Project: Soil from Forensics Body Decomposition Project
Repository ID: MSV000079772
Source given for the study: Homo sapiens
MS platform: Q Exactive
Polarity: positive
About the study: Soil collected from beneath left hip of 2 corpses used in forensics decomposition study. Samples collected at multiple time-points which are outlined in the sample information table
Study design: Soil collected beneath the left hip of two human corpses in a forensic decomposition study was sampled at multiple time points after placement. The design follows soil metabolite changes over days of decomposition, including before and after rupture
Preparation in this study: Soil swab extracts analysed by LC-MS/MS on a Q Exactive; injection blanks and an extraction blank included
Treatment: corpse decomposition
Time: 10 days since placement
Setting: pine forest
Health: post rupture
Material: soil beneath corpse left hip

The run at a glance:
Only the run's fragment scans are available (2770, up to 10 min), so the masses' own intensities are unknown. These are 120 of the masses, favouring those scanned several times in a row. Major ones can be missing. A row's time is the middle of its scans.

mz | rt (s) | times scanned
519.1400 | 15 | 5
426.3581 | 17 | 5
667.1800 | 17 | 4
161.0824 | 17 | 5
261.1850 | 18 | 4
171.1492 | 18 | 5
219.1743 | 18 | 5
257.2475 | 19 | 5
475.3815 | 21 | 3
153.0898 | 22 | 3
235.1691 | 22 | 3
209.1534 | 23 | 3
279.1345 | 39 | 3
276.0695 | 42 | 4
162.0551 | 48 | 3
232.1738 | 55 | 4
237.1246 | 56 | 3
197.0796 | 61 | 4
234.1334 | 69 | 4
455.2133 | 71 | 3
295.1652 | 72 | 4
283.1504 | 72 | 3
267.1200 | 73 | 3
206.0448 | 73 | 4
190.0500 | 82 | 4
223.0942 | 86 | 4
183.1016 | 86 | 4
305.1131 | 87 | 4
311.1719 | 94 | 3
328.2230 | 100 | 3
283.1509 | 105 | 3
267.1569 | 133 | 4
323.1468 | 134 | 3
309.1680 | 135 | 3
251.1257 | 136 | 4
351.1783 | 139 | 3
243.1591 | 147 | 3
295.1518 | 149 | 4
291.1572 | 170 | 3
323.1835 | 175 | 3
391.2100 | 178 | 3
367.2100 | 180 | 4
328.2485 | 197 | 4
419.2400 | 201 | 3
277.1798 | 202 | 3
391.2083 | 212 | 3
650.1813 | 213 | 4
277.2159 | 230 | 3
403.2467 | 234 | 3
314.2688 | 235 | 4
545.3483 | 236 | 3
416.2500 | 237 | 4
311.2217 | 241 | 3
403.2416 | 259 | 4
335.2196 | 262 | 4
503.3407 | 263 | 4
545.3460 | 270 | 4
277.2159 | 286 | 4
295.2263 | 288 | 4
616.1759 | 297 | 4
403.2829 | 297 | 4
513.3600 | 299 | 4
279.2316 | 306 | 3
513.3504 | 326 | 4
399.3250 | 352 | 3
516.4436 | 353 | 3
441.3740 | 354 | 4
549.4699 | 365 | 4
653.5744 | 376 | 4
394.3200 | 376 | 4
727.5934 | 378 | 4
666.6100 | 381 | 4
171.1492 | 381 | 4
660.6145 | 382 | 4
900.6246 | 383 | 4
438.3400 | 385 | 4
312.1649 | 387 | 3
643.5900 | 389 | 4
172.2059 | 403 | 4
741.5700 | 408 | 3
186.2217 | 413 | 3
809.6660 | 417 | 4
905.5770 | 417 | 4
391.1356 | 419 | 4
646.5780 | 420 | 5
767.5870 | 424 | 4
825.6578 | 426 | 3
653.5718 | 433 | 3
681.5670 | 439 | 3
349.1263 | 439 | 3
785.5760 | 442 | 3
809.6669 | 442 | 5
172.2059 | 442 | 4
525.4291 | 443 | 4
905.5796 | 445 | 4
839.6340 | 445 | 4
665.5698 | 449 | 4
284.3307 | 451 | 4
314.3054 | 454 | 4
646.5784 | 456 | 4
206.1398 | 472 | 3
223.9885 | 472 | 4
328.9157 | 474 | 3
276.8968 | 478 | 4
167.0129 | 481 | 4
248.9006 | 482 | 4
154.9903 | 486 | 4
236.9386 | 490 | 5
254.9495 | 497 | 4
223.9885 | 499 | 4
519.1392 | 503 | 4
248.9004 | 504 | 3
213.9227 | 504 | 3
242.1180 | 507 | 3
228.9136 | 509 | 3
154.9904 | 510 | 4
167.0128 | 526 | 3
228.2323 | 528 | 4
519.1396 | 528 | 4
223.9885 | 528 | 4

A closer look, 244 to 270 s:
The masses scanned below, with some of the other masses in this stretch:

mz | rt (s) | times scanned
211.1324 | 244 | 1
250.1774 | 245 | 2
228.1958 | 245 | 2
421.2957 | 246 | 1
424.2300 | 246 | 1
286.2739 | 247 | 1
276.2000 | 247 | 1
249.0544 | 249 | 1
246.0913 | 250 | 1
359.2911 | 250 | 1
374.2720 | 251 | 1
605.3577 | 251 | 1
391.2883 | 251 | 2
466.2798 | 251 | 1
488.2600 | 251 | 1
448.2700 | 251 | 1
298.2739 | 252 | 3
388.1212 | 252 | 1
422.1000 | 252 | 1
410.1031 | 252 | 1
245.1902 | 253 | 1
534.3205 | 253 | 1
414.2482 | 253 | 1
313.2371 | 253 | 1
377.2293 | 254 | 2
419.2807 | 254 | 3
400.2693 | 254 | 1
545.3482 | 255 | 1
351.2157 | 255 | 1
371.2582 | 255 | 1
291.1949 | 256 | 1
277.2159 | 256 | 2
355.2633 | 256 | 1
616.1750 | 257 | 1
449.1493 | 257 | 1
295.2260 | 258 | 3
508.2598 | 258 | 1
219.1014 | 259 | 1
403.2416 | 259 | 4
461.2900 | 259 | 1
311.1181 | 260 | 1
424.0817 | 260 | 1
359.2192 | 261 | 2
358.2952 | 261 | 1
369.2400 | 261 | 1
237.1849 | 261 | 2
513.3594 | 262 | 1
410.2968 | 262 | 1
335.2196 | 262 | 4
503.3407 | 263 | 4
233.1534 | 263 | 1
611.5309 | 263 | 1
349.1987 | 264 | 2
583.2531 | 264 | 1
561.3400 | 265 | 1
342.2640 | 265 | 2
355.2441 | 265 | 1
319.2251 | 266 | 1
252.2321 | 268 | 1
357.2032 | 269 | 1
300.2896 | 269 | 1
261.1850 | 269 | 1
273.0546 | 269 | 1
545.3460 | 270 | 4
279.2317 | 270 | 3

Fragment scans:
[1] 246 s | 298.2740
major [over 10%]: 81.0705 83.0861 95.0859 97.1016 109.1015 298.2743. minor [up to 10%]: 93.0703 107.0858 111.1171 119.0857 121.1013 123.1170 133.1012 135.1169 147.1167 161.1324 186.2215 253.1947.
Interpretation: Composition C18H36NO2+; not identified further.
Candidates for C18H35NO2 [M+H]+, with the chance of each: CCCCCCCCCC(=O)CCCCCCCC(N)=O (in silico): 0.17; 8-(3-octyloxiran-2-yl)octanamide, CCCCCCCCC1OC1CCCCCCCC(N)=O: 0.04; none of these: 0.79
Assigned peaks: 81.0705: C6H9+; 83.0861: C6H11+; 93.0703: C7H9+; 95.0859: C7H11+; 97.1016: C7H13+; 107.0858: C8H11+; 109.1015: C8H13+; 111.1171: C8H15+; 119.0857: C9H11+; 123.1170: C9H15+; 161.1324: C12H17+; 186.2215: C12H28N+; 298.2743: precursor

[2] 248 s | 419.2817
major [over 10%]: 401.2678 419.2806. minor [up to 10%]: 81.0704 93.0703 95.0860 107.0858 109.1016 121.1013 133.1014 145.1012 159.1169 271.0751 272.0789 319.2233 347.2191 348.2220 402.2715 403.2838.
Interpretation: Fragments with one fitting formula: 109.1016 C8H13+, 107.0858 C8H11+, 95.0860 C7H11+, 93.0703 C7H9+, 81.0704 C6H9+.

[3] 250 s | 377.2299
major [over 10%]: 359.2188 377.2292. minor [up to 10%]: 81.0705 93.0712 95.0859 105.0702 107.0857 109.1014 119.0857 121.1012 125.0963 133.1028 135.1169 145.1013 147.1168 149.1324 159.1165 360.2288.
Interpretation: C20H34NaO5+; most likely C20H34O5 as [M+Na]+. No structure assigned.
Assigned peaks: 81.0705: C6H9+; 95.0859: C7H11+; 105.0702: C8H9+; 107.0857: C8H11+; 109.1014: C8H13+; 119.0857: C9H11+; 125.0963: C8H13O+; 149.1324: C11H17+; 359.2188: C20H32NaO4+ (loss of H2O); 360.2288: C20H33NaO4+•; 377.2292: precursor

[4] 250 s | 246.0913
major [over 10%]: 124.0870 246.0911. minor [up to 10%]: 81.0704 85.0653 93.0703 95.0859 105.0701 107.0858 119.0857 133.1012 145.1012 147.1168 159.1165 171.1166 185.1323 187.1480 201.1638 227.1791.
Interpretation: Fragments with one fitting formula: 119.0857 C9H11+, 107.0858 C8H11+, 105.0701 C8H9+, 93.0703 C7H9+, 81.0704 C6H9+.

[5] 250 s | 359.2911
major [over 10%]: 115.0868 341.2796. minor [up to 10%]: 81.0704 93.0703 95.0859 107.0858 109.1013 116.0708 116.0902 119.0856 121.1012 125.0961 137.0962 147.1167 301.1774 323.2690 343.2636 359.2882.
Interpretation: [M+H]+ of C19H38N2O4; a weak lead is 3-hydroxytetradecanoyl ornithine, CCCCCCCCCCCC(O)CC(=O)NC(CCCN)C(=O)O or something close to it. Class: Carboxylic acids and derivatives.
Assigned peaks: 81.0704: C6H9+; 93.0703: C7H9+; 95.0859: C7H11+; 107.0858: C8H11+; 109.1013: C8H13+; 115.0868: C5H11N2O+; 116.0708: C5H10NO2+; 125.0961: C8H13O+; 137.0962: C9H13O+; 323.2690: C19H35N2O2+ (loss of 2 H2O); 341.2796: C19H37N2O3+ (loss of H2O); 359.2882: precursor

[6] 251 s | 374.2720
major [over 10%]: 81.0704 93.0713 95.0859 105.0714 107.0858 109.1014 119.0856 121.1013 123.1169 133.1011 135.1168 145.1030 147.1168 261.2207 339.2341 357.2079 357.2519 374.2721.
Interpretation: Fragments with one fitting formula: 123.1169 C9H15+, 119.0856 C9H11+, 109.1014 C8H13+, 107.0858 C8H11+, 95.0859 C7H11+, 81.0704 C6H9+.

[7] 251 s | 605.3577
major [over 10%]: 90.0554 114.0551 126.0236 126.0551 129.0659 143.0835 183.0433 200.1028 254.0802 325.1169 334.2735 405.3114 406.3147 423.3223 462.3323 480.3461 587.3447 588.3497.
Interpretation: Ranked ion formulas (unconfirmed): C34H50N2NaO6+ 0.10. Fragments with one fitting formula: 129.0659 C5H9N2O2+, 114.0551 C5H8NO2+, 90.0554 C3H8NO2+.

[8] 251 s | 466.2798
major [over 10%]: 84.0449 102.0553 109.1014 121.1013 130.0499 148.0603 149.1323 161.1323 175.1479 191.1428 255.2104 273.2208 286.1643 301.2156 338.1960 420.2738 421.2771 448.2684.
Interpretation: Composition C25H40NO7+; not identified further.
Assigned peaks: 84.0449: C4H6NO+; 102.0553: C4H8NO2+; 109.1014: C8H13+; 130.0499: C5H8NO3+; 148.0603: C5H10NO4+; 149.1323: C11H17+; 161.1323: C12H17+; 175.1479: C13H19+; 191.1428: C13H19O+; 255.2104: C19H27+; 273.2208: C19H29O+; 286.1643: C14H24NO5+; 301.2156: C20H29O2+; 338.1960: C18H28NO5+; 420.2738: C24H38NO5+ (loss of CH2O2); 448.2684: C25H38NO6+ (loss of H2O)

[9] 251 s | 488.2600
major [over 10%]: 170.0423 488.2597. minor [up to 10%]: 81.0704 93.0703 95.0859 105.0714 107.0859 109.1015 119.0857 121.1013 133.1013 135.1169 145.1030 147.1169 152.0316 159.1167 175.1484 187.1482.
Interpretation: C25H39NNaO7+; most likely C25H39NO7 as [M+Na]+. No structure assigned. Another ion of the same compound would help confirm this.
Assigned peaks: 81.0704: C6H9+; 93.0703: C7H9+; 95.0859: C7H11+; 107.0859: C8H11+; 109.1015: C8H13+; 119.0857: C9H11+; 152.0316: C5H7NNaO3+; 170.0423: C5H9NNaO4+; 175.1484: C13H19+; 187.1482: C14H19+; 488.2597: precursor

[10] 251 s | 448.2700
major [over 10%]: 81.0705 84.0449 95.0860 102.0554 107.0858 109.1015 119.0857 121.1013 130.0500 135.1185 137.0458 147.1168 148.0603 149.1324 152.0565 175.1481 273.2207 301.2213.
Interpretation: Ion formula probably C25H38NO6+.
Assigned peaks: 81.0705: C6H9+; 84.0449: C4H6NO+; 95.0860: C7H11+; 102.0554: C4H8NO2+; 107.0858: C8H11+; 109.1015: C8H13+; 119.0857: C9H11+; 130.0500: C5H8NO3+; 137.0458: C4H9O5+; 148.0603: C5H10NO4+; 149.1324: C11H17+; 152.0565: C4H10NO5+; 175.1481: C13H19+; 273.2207: C19H29O+

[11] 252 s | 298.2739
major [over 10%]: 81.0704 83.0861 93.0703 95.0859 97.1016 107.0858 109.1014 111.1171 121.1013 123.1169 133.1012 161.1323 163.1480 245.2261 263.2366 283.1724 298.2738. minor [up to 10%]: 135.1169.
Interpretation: Composition C18H36NO2+; not identified further.
Assigned peaks: 81.0704: C6H9+; 83.0861: C6H11+; 93.0703: C7H9+; 95.0859: C7H11+; 97.1016: C7H13+; 107.0858: C8H11+; 109.1014: C8H13+; 111.1171: C8H15+; 123.1169: C9H15+; 161.1323: C12H17+; 163.1480: C12H19+; 245.2261: C18H29+ (loss of 2 H2O + NH3); 263.2366: C18H31O+ (loss of H2O + NH3); 298.2738: precursor

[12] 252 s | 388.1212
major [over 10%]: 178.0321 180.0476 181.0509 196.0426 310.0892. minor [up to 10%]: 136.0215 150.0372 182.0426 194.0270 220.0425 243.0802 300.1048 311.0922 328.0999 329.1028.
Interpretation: Ranked ion formulas (unconfirmed): C20H22NO5S+ 0.67. If right, neutral C20H21NO5S, [M+H]+. If C20H22NO5S+: assigned product ions: 328.0999 C18H18NO3S+, 310.0892 C18H16NO2S+, 243.0802 C18H11O+, 220.0425 C11H10NO2S+, 196.0426 C9H10NO2S+, 180.0476 C9H10NOS+, 178.0321 C9H8NOS+, 150.0372 C8H8NS+, 136.0215 C7H6NS+.

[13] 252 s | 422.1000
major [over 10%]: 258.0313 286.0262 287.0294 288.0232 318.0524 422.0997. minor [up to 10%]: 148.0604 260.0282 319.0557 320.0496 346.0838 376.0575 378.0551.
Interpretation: O-Des[2-aminoethyl]-O-carboxymethyl dehydroamlodipine, CCOC(=O)c1c(COCC(=O)O)nc(C)c(C(=O)OC)c1-c1ccccc1Cl; C20H20ClNO7, [M+H]+. No standard was run.
Candidates for C20H20ClNO7 [M+H]+, with the chance of each: O-Des[2-aminoethyl]-O-carboxymethyl dehydroamlodipine, CCOC(=O)c1c(COCC(=O)O)nc(C)c(C(=O)OC)c1-c1ccccc1Cl: 0.90; none of these: 0.10
Assigned peaks: 258.0313: C14H9ClNO2+; 286.0262: C15H9ClNO3+; 318.0524: C16H13ClNO4+; 320.0496: C19H11ClNO2+; 346.0838: C18H17ClNO4+ (piece *Cc1nc(C)c(C(=O)OC)c(-c2ccccc2Cl)c1C(=O)OCC); 376.0575: C18H15ClNO6+ (loss of C2H6O); 422.0997: precursor

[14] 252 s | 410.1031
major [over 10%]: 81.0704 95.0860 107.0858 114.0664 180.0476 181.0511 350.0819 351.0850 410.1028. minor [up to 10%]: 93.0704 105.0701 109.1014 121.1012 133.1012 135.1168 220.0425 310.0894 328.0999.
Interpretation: Ranked ion formulas (unconfirmed): C17H20N3O7S+ 0.18. Precursor loses C2H4O2 to 350.0819. Fragments with one fitting formula: 109.1014 C8H13+, 107.0858 C8H11+, 105.0701 C8H9+, 95.0860 C7H11+, 93.0704 C7H9+, 81.0704 C6H9+.

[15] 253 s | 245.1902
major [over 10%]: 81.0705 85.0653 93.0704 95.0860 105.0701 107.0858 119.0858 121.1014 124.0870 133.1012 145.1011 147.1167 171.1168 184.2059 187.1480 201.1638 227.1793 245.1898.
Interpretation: Composition C17H25O+; not identified further.
Assigned peaks: 81.0705: C6H9+; 85.0653: C5H9O+; 93.0704: C7H9+; 95.0860: C7H11+; 105.0701: C8H9+; 107.0858: C8H11+; 119.0858: C9H11+; 171.1168: C13H15+ (loss of C4H10O); 187.1480: C14H19+ (loss of C3H6O); 201.1638: C15H21+ (loss of C2H4O); 227.1793: C17H23+ (loss of H2O); 245.1898: precursor

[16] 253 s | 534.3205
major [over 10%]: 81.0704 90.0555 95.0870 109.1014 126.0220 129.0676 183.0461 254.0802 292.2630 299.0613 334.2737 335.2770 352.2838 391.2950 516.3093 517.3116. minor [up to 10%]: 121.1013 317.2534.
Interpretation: Precursor loses H2O to 516.3093. Fragments with one fitting formula: 109.1014 C8H13+, 90.0555 C3H8NO2+, 81.0704 C6H9+.

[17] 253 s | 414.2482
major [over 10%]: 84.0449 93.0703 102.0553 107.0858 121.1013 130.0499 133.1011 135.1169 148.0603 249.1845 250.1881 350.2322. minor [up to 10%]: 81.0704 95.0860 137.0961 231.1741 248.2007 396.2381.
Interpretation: C21H36NO7+; most likely C21H35NO7 as [M+H]+. No structure assigned. Class: Carboxylic acids and derivatives.
Assigned peaks: 81.0704: C6H9+; 84.0449: C4H6NO+; 93.0703: C7H9+; 95.0860: C7H11+; 102.0553: C4H8NO2+; 107.0858: C8H11+; 130.0499: C5H8NO3+; 137.0961: C9H13O+; 148.0603: C5H10NO4+; 231.1741: C16H23O+; 248.2007: C16H26NO+; 249.1845: C16H25O2+; 350.2322: C20H32NO4+ (loss of CH2O2 + H2O); 396.2381: C21H34NO6+ (loss of H2O)

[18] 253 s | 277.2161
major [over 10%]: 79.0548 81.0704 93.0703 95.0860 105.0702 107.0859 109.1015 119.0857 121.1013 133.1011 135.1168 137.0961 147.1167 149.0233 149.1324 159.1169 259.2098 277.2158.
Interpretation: Composition C18H29O2+; not identified further.
Assigned peaks: 79.0548: C6H7+; 81.0704: C6H9+; 93.0703: C7H9+; 95.0860: C7H11+; 105.0702: C8H9+; 107.0859: C8H11+; 109.1015: C8H13+; 119.0857: C9H11+; 137.0961: C9H13O+; 149.1324: C11H17+; 277.2158: precursor

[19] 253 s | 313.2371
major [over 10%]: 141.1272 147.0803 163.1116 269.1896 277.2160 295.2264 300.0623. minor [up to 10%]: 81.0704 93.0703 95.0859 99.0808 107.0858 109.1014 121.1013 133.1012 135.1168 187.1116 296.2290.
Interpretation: Composition C18H33O4+; not identified further.
Assigned peaks: 81.0704: C6H9+; 93.0703: C7H9+; 95.0859: C7H11+; 99.0808: C6H11O+; 107.0858: C8H11+; 109.1014: C8H13+; 141.1272: C9H17O+; 147.0803: C10H11O+; 163.1116: C11H15O+; 277.2160: C18H29O2+ (loss of 2 H2O); 295.2264: C18H31O3+ (loss of H2O)

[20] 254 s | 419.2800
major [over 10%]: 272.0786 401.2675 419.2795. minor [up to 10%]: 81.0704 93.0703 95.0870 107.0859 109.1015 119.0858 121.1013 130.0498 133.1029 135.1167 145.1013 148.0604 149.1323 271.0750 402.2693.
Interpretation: Fragments with one fitting formula: 149.1323 C11H17+, 130.0498 C5H8NO3+, 119.0858 C9H11+, 109.1015 C8H13+, 107.0859 C8H11+, 93.0703 C7H9+, 81.0704 C6H9+.

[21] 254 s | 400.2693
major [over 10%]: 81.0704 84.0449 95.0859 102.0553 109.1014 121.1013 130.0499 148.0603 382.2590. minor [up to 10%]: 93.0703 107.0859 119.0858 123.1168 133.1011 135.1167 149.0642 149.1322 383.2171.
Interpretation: C21H38NO6+; most likely C21H37NO6 as [M+H]+. No structure assigned.
Assigned peaks: 81.0704: C6H9+; 84.0449: C4H6NO+; 93.0703: C7H9+; 95.0859: C7H11+; 102.0553: C4H8NO2+; 107.0859: C8H11+; 109.1014: C8H13+; 119.0858: C9H11+; 123.1168: C9H15+; 130.0499: C5H8NO3+; 148.0603: C5H10NO4+; 149.1322: C11H17+; 382.2590: C21H36NO5+ (loss of H2O)

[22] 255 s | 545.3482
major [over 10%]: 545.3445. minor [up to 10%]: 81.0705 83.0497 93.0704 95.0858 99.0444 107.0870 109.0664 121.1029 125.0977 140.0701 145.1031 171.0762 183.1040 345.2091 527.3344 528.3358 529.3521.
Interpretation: Fragments with one fitting formula: 171.0762 C7H11N2O3+, 95.0858 C7H11+, 93.0704 C7H9+, 83.0497 C5H7O+, 81.0705 C6H9+.

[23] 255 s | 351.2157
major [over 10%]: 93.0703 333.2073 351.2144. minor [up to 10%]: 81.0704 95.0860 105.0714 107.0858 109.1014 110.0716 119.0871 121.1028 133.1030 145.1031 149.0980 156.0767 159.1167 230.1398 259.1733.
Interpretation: Precursor loses H2O to 333.2073. Fragments with one fitting formula: 109.1014 C8H13+, 107.0858 C8H11+, 95.0860 C7H11+, 93.0703 C7H9+, 81.0704 C6H9+.

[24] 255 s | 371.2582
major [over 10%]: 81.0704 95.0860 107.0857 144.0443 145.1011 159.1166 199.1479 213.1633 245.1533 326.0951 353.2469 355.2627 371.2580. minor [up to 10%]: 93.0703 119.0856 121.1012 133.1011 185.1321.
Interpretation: Composition C24H35O3+; not identified further.
Assigned peaks: 81.0704: C6H9+; 93.0703: C7H9+; 95.0860: C7H11+; 107.0857: C8H11+; 119.0856: C9H11+; 185.1321: C14H17+; 199.1479: C15H19+; 213.1633: C16H21+; 245.1533: C16H21O2+; 353.2469: C24H33O2+ (loss of H2O); 371.2580: precursor

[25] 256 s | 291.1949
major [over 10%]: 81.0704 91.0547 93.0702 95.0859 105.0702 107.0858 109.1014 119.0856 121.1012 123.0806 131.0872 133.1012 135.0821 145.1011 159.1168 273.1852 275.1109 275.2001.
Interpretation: Ranked ion formulas (unconfirmed): C18H27O3+ 0.90. If C18H27O3+: peaks explained: 273.1852 C18H25O2+, 123.0806 C8H11O+, 119.0856 C9H11+, 109.1014 C8H13+, 107.0858 C8H11+, 105.0702 C8H9+, 95.0859 C7H11+, 93.0702 C7H9+, 91.0547 C7H7+, 81.0704 C6H9+. Precursor loses H2O to 273.1852.

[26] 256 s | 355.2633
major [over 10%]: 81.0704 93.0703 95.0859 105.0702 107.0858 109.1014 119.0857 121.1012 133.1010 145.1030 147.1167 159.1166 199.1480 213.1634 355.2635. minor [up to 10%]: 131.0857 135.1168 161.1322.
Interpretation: Composition C24H35O2+; not identified further. Class: Steroids and steroid derivatives.
Assigned peaks: 81.0704: C6H9+; 93.0703: C7H9+; 95.0859: C7H11+; 105.0702: C8H9+; 107.0858: C8H11+; 109.1014: C8H13+; 119.0857: C9H11+; 131.0857: C10H11+; 161.1322: C12H17+; 199.1480: C15H19+; 213.1634: C16H21+; 355.2635: precursor

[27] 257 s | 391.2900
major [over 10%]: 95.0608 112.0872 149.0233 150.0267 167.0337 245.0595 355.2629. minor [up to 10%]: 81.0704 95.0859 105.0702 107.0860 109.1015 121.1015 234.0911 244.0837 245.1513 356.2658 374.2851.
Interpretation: Fragments with one fitting formula: 95.0859 C7H11+, 95.0608 C5H7N2+.

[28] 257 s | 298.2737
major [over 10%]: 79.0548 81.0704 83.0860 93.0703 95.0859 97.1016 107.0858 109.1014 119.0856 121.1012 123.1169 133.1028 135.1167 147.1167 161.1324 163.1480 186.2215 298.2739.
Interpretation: Composition C18H36NO2+; not identified further.
Assigned peaks: 79.0548: C6H7+; 81.0704: C6H9+; 83.0860: C6H11+; 93.0703: C7H9+; 95.0859: C7H11+; 97.1016: C7H13+; 107.0858: C8H11+; 109.1014: C8H13+; 119.0856: C9H11+; 123.1169: C9H15+; 161.1324: C12H17+; 163.1480: C12H19+; 186.2215: C12H28N+; 298.2739: precursor

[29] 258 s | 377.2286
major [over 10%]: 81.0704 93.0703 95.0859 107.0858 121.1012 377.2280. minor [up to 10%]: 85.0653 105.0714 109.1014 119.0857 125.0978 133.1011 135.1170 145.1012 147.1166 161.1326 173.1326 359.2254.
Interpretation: Ion formula probably C20H34NaO5+. This scan alone may not settle the call.
Assigned peaks: 81.0704: C6H9+; 85.0653: C5H9O+; 93.0703: C7H9+; 95.0859: C7H11+; 107.0858: C8H11+; 109.1014: C8H13+; 119.0857: C9H11+; 161.1326: C12H17+; 173.1326: C13H17+; 377.2280: precursor

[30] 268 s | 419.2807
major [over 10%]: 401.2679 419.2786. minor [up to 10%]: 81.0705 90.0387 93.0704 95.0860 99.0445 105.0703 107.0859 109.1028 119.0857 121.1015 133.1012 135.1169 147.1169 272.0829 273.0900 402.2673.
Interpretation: Ion formula probably C25H39O5+.
Assigned peaks: 81.0705: C6H9+; 93.0704: C7H9+; 95.0860: C7H11+; 99.0445: C5H7O2+; 105.0703: C8H9+; 107.0859: C8H11+; 119.0857: C9H11+; 401.2679: C25H37O4+ (loss of H2O); 419.2786: precursor

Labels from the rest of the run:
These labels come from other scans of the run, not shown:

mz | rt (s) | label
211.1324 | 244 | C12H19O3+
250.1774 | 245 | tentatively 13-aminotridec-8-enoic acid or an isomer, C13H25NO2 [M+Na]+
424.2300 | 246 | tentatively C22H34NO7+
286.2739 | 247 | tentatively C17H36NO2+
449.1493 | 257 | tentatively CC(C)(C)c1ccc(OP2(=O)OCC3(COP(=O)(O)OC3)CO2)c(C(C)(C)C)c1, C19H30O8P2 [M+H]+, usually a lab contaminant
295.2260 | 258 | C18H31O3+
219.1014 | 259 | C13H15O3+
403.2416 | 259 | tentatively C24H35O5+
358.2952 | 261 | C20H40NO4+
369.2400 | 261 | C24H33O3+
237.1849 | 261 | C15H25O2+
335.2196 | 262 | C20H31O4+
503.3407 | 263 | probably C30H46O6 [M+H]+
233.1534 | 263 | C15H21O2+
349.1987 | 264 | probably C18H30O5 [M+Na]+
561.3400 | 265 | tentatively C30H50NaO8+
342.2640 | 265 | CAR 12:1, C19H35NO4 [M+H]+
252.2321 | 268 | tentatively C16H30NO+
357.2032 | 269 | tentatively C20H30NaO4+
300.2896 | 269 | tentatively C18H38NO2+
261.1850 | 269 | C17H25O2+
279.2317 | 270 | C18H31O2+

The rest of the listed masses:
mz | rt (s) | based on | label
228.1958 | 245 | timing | probably [M+H]+ of the molecule that gives 250.1774 (tentatively 13-aminotridec-8-enoic acid or an isomer)
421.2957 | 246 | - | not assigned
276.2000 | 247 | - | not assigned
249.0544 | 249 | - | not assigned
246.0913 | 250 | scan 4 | not assigned
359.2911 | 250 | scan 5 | tentatively 3-hydroxytetradecanoyl ornithine or an isomer, C19H38N2O4 [M+H]+
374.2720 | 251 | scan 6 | not assigned
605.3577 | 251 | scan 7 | not assigned
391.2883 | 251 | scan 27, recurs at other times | not assigned (perhaps background, or a peak's tail)
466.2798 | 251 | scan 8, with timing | probably [M+H]+ of the molecule that gives 488.2600 (C25H39NO7)
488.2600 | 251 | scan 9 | probably C25H39NO7 [M+Na]+
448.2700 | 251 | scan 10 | tentatively C25H38NO6+
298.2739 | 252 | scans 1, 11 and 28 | C18H36NO2+
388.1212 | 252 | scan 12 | not assigned
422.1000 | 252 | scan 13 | O-Des[2-aminoethyl]-O-carboxymethyl dehydroamlodipine, C20H20ClNO7 [M+H]+
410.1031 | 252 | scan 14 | not assigned
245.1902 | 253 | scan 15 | C17H25O+
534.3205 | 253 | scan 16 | not assigned
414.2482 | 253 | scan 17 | probably C21H35NO7 [M+H]+
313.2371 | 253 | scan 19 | C18H33O4+
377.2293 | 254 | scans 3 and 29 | probably C20H34O5 [M+Na]+
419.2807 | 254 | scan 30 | tentatively C25H39O5+
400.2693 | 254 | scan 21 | probably C21H37NO6 [M+H]+
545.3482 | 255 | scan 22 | not assigned
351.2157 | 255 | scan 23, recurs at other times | not assigned (perhaps background, or a peak's tail)
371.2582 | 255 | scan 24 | C24H35O3+
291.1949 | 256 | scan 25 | not assigned
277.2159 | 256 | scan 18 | C18H29O2+
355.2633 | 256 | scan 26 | C24H35O2+
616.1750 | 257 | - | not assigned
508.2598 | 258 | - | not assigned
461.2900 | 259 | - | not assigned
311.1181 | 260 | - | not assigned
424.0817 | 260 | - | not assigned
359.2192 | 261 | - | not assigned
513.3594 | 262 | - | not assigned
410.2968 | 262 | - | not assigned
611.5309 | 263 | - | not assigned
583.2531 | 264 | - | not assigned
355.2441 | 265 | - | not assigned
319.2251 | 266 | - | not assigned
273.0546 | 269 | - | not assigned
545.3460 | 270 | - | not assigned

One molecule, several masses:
- At 245 s, 2 masses probably come from one molecule, tentatively 13-aminotridec-8-enoic acid or an isomer (C13H25NO2): 250.1774 [M+Na]+ and 228.1958 [M+H]+.
- At 251 s, 2 masses probably come from one molecule, C25H39NO7: 488.2600 [M+Na]+ and 466.2798 [M+H]+.